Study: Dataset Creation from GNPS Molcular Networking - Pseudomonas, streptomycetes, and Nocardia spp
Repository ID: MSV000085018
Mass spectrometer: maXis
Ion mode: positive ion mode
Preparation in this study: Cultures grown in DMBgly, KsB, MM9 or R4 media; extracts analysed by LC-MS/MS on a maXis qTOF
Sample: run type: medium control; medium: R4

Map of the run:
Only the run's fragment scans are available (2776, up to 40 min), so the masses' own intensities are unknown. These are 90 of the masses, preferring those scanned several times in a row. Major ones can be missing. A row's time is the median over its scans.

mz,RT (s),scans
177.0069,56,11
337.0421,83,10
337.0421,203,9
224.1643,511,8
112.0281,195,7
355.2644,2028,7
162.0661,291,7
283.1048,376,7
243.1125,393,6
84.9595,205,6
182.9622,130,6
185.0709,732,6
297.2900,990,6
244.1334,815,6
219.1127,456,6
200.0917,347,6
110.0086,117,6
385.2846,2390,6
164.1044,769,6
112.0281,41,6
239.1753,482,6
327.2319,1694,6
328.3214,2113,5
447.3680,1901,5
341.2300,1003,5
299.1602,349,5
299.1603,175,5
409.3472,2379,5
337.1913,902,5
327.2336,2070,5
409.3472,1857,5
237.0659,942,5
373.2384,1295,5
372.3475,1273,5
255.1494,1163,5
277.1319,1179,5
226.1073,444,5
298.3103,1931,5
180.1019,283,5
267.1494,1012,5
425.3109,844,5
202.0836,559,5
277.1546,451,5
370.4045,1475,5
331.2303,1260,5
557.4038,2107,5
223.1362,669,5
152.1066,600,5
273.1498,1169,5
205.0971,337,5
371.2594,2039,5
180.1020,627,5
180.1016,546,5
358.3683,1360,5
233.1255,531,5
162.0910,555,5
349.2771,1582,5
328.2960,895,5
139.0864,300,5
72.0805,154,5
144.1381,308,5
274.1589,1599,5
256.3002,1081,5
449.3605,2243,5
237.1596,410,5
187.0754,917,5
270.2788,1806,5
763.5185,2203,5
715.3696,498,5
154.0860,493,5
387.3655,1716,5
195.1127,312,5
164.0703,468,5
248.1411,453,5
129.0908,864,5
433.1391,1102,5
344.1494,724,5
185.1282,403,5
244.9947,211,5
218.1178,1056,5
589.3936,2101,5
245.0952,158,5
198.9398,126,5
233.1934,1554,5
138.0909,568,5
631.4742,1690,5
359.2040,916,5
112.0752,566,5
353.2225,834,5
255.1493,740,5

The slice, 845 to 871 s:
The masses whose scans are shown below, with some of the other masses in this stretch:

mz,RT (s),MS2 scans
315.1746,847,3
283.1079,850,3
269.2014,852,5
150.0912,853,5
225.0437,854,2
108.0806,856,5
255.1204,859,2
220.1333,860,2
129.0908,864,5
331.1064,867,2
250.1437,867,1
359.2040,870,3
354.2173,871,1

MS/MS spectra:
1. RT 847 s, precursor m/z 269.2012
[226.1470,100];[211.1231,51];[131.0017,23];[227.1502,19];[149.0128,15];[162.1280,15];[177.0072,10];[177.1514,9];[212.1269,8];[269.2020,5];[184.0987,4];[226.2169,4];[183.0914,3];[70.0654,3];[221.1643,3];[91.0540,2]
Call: Ion C18H25N2+, likely [M+H]+ of C18H24N2; structure open.
Peaks:
m/z 162.1280 C11H16N+
m/z 211.1231 C14H15N2+
m/z 226.1470 C15H18N2+•
m/z 269.2020 precursor
Structure candidates for C18H24N2 [M+H]+, most likely first:
0.11 4-N-phenyl-1-N,4-N-di(propan-2-yl)benzene-1,4-diamine, CC(C)Nc1ccc(N(c2ccccc2)C(C)C)cc1
0.03 N-propan-2-yl-4-[4-(propan-2-ylamino)phenyl]aniline, CC(C)Nc1ccc(-c2ccc(NC(C)C)cc2)cc1
0.86 something else

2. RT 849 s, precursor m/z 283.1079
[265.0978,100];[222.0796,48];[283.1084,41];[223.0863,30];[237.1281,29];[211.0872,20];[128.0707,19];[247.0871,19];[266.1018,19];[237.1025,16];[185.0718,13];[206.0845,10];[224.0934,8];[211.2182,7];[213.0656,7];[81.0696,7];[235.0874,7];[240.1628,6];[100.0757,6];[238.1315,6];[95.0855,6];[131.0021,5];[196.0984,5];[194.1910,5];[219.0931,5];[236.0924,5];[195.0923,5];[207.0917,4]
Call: Ion C16H15N2O3+, likely [M+H]+ of C16H14N2O3; structure open. Likely class: Harmala alkaloids.
Peaks:
m/z 81.0696 C6H9+
m/z 128.0707 C6H10NO2+
m/z 185.0718 C11H9N2O+
m/z 195.0923 C13H11N2+
m/z 207.0917 C14H11N2+
m/z 211.0872 C13H11N2O+
m/z 213.0656 C12H9N2O2+
m/z 219.0931 C15H11N2+
m/z 222.0796 C14H10N2O+•
m/z 223.0863 C14H11N2O+
m/z 235.0874 C15H11N2O+
m/z 237.1025 C15H13N2O+
m/z 247.0871 C16H11N2O+
m/z 265.0978 C16H13N2O2+
m/z 283.1084 precursor
Structure candidates, most likely first:
0.05 3,4,5-trihydroxy-1-(9H-pyrido[3,4-b]indol-1-yl)pentan-1-one, O=C(CC(O)C(O)CO)c1nccc2c1[nH]c1ccccc12 as [M+H-H2O]+
0.04 O=C(CO)CCC(=O)c1nccc2c1[nH]c1ccccc12 as [M+H]+ (in silico)
0.04 OC12COC(Cc3nccc4c3[nH]c3ccccc34)C1O2 as [M+H]+
0.87 something else

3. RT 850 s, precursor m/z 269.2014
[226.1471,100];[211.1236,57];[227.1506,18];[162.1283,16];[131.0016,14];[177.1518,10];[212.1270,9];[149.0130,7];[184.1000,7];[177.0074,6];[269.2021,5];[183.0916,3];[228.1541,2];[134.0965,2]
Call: Ion C18H25N2+, likely [M+H]+ of C18H24N2; structure open.
Peaks:
m/z 162.1283 C11H16N+
m/z 211.1236 C14H15N2+
m/z 226.1471 C15H18N2+•
m/z 269.2021 precursor
Structure candidates for C18H24N2 [M+H]+, most likely first:
0.11 4-N-phenyl-1-N,4-N-di(propan-2-yl)benzene-1,4-diamine, CC(C)Nc1ccc(N(c2ccccc2)C(C)C)cc1
0.03 N-propan-2-yl-4-[4-(propan-2-ylamino)phenyl]aniline, CC(C)Nc1ccc(-c2ccc(NC(C)C)cc2)cc1
0.86 something else

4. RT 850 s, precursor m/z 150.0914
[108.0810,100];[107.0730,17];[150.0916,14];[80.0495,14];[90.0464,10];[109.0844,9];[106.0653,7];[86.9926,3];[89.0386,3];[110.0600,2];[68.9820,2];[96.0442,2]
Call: Ion C9H12NO+, likely [M+H]+ of C9H11NO; structure open.
Peaks:
m/z 80.0495 C5H6N+
m/z 90.0464 C7H6+•
m/z 106.0653 C7H8N+
m/z 107.0730 C7H9N+•
m/z 108.0810 C7H10N+
m/z 150.0916 precursor
Structure candidates for C9H11NO [M+H]+, most likely first:
0.51 5-acetyl-2,3-dihydro-1H-pyrrolizine, CC(=O)c1ccc2n1CCC2
0.49 something else

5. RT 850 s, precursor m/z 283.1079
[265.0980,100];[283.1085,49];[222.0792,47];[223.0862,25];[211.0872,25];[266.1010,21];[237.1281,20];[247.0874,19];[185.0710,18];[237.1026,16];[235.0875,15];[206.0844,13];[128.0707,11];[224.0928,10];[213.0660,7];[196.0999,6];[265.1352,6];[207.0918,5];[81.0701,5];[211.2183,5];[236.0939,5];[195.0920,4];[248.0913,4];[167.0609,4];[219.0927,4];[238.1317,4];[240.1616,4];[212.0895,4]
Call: Ion C16H15N2O3+, likely [M+H]+ of C16H14N2O3; structure open. Likely class: Harmala alkaloids.
Peaks:
m/z 81.0701 C6H9+
m/z 128.0707 C6H10NO2+
m/z 167.0609 C11H7N2+
m/z 185.0710 C11H9N2O+
m/z 195.0920 C13H11N2+
m/z 206.0844 C14H10N2+•
m/z 207.0918 C14H11N2+
m/z 211.0872 C13H11N2O+
m/z 213.0660 C12H9N2O2+
m/z 219.0927 C15H11N2+
m/z 222.0792 C14H10N2O+•
m/z 223.0862 C14H11N2O+
m/z 235.0875 C15H11N2O+
m/z 237.1026 C15H13N2O+
m/z 247.0874 C16H11N2O+
m/z 265.0980 C16H13N2O2+
m/z 283.1085 precursor
Structure candidates, most likely first:
0.05 3,4,5-trihydroxy-1-(9H-pyrido[3,4-b]indol-1-yl)pentan-1-one, O=C(CC(O)C(O)CO)c1nccc2c1[nH]c1ccccc12 as [M+H-H2O]+
0.04 O=C(CO)CCC(=O)c1nccc2c1[nH]c1ccccc12 as [M+H]+ (in silico)
0.04 OC12COC(Cc3nccc4c3[nH]c3ccccc34)C1O2 as [M+H]+
0.87 something else

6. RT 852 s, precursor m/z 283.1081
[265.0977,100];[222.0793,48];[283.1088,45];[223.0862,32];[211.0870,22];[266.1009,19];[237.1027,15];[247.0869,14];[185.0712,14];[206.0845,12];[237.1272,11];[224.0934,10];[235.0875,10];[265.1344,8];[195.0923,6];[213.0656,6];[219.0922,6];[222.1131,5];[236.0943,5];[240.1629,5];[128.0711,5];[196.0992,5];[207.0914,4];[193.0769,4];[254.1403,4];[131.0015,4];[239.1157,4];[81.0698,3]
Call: Ion C16H15N2O3+, likely [M+H]+ of C16H14N2O3; structure open. Likely class: Harmala alkaloids.
Peaks:
m/z 128.0711 C6H10NO2+
m/z 185.0712 C11H9N2O+
m/z 195.0923 C13H11N2+
m/z 206.0845 C14H10N2+•
m/z 207.0914 C14H11N2+
m/z 211.0870 C13H11N2O+
m/z 213.0656 C12H9N2O2+
m/z 219.0922 C15H11N2+
m/z 222.0793 C14H10N2O+•
m/z 223.0862 C14H11N2O+
m/z 235.0875 C15H11N2O+
m/z 237.1027 C15H13N2O+
m/z 247.0869 C16H11N2O+
m/z 265.0977 C16H13N2O2+
m/z 283.1088 precursor
Structure candidates, most likely first:
0.05 3,4,5-trihydroxy-1-(9H-pyrido[3,4-b]indol-1-yl)pentan-1-one, O=C(CC(O)C(O)CO)c1nccc2c1[nH]c1ccccc12 as [M+H-H2O]+
0.04 O=C(CO)CCC(=O)c1nccc2c1[nH]c1ccccc12 as [M+H]+ (in silico)
0.04 OC12COC(Cc3nccc4c3[nH]c3ccccc34)C1O2 as [M+H]+
0.87 something else

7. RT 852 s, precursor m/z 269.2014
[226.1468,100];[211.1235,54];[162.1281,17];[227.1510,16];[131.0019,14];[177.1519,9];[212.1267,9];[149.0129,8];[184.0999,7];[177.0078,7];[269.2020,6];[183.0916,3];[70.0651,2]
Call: Ion C18H25N2+, likely [M+H]+ of C18H24N2; structure open.
Peaks:
m/z 162.1281 C11H16N+
m/z 211.1235 C14H15N2+
m/z 226.1468 C15H18N2+•
m/z 269.2020 precursor
Structure candidates for C18H24N2 [M+H]+, most likely first:
0.11 4-N-phenyl-1-N,4-N-di(propan-2-yl)benzene-1,4-diamine, CC(C)Nc1ccc(N(c2ccccc2)C(C)C)cc1
0.03 N-propan-2-yl-4-[4-(propan-2-ylamino)phenyl]aniline, CC(C)Nc1ccc(-c2ccc(NC(C)C)cc2)cc1
0.86 something else

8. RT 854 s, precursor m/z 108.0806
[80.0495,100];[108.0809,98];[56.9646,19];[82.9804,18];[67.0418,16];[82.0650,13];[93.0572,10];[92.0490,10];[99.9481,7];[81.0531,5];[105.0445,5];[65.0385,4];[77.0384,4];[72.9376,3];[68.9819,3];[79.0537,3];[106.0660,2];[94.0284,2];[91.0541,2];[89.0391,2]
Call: Composition C7H10N+; not identified further. May be an in-source fragment.
Peaks:
m/z 80.0495 C5H6N+
m/z 82.0650 C5H8N+
m/z 92.0490 C6H6N+
m/z 93.0572 C6H7N+•
m/z 108.0809 precursor

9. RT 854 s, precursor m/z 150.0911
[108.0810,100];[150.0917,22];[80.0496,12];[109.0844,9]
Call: [M+H]+ of C9H11NO; best candidate, uncertain: 5-acetyl-2,3-dihydro-1H-pyrrolizine, CC(=O)c1ccc2n1CCC2.
Peaks:
m/z 80.0496 C5H6N+
m/z 108.0810 C7H10N+
m/z 150.0917 precursor
Structure candidates for C9H11NO [M+H]+, most likely first:
0.51 5-acetyl-2,3-dihydro-1H-pyrrolizine, CC(=O)c1ccc2n1CCC2
0.49 something else

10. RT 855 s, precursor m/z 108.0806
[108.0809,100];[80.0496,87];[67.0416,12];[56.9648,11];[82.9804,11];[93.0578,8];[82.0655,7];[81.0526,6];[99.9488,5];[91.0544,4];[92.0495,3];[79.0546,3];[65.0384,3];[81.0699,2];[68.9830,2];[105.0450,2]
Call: Composition C7H10N+; not identified further. May be an in-source fragment.
Peaks:
m/z 80.0496 C5H6N+
m/z 82.0655 C5H8N+
m/z 91.0544 C7H7+
m/z 108.0809 precursor

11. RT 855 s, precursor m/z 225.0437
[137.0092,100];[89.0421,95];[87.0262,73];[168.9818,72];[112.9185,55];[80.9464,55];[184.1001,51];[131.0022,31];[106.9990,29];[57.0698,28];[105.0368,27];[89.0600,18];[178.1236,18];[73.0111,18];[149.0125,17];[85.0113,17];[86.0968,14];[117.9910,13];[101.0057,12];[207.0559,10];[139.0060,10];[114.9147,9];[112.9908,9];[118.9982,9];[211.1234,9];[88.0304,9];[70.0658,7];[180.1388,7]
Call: Losses from the precursor: C4H8 to 168.9818. By mass alone: 89.0600 C4H9O2+, 70.0658 C4H8N+, 57.0698 C4H9+. Often a marker: 89.0600 (polyethylene glycol unit); isomers are possible. Formula candidates: C8H9N4O2S+, score 0.40.

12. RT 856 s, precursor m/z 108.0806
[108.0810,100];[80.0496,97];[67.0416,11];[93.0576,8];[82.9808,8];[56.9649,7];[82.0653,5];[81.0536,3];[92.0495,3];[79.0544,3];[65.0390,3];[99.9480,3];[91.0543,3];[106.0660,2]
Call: Composition C7H10N+; not identified further. May be an in-source fragment.
Peaks:
m/z 80.0496 C5H6N+
m/z 82.0653 C5H8N+
m/z 108.0810 precursor

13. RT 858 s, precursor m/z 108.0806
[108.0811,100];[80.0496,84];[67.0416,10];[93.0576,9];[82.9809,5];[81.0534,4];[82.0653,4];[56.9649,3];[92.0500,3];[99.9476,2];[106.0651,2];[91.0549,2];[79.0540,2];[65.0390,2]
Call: Composition C7H10N+; not identified further. May be an in-source fragment.
Peaks:
m/z 80.0496 C5H6N+
m/z 82.0653 C5H8N+
m/z 93.0576 C6H7N+•
m/z 108.0811 precursor

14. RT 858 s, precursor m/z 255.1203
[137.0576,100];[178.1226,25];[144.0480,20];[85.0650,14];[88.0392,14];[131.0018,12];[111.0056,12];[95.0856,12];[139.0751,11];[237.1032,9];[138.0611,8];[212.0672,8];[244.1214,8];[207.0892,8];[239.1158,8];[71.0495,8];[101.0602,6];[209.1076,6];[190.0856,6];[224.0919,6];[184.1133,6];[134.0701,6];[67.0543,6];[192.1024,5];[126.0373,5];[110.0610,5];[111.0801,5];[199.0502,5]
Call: By mass alone: 101.0602 C5H9O2+, 95.0856 C7H11+, 88.0392 C3H6NO2+, 71.0495 C4H7O+, 67.0543 C5H7+.

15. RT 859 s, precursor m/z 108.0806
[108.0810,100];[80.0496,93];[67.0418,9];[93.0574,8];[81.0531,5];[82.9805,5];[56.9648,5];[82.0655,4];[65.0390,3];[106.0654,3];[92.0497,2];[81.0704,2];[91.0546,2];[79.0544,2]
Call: Composition C7H10N+; not identified further. May be an in-source fragment.
Peaks:
m/z 80.0496 C5H6N+
m/z 82.0655 C5H8N+
m/z 108.0810 precursor

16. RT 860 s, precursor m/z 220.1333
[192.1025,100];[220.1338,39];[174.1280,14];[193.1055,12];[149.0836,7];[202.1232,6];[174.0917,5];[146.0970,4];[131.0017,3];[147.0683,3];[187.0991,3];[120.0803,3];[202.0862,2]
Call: Ion C13H18NO2+, likely [M+H]+ of C13H17NO2; structure open.
Peaks:
m/z 174.0917 C11H12NO+
m/z 174.1280 C12H16N+
m/z 192.1025 C11H14NO2+
m/z 202.1232 C13H16NO+
m/z 220.1338 precursor

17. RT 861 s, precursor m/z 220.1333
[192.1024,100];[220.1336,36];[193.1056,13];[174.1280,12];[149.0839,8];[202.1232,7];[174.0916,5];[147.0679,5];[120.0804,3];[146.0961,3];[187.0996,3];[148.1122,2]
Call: Ion C13H18NO2+, likely [M+H]+ of C13H17NO2; structure open.
Peaks:
m/z 174.0916 C11H12NO+
m/z 174.1280 C12H16N+
m/z 192.1024 C11H14NO2+
m/z 202.1232 C13H16NO+
m/z 220.1336 precursor

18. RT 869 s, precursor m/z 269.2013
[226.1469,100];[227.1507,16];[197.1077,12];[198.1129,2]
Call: Ion C18H25N2+, likely [M+H]+ of C18H24N2; structure open.
Peaks:
m/z 197.1077 C13H13N2+
m/z 226.1469 C15H18N2+•
Structure candidates for C18H24N2 [M+H]+, most likely first:
0.20 N-propyl-4-[4-(propylamino)phenyl]aniline, CCCNc1ccc(-c2ccc(NCCC)cc2)cc1
0.05 1-N-phenyl-4-N,4-N-dipropylbenzene-1,4-diamine, CCCN(CCC)c1ccc(Nc2ccccc2)cc1
0.75 something else

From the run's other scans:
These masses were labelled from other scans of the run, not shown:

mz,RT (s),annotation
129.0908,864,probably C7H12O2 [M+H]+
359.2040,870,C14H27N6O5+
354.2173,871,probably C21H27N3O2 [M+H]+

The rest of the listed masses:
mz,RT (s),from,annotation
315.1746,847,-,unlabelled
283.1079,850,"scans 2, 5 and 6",probably C16H14N2O3 [M+H]+
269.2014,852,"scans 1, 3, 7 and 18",probably C18H24N2 [M+H]+
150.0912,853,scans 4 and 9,"tentatively 5-acetyl-2,3-dihydro-1H-pyrrolizine, C9H11NO [M+H]+"
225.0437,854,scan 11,unlabelled
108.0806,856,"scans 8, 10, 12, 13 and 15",C7H10N+
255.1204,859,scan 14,unlabelled
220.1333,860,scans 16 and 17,probably C13H17NO2 [M+H]+
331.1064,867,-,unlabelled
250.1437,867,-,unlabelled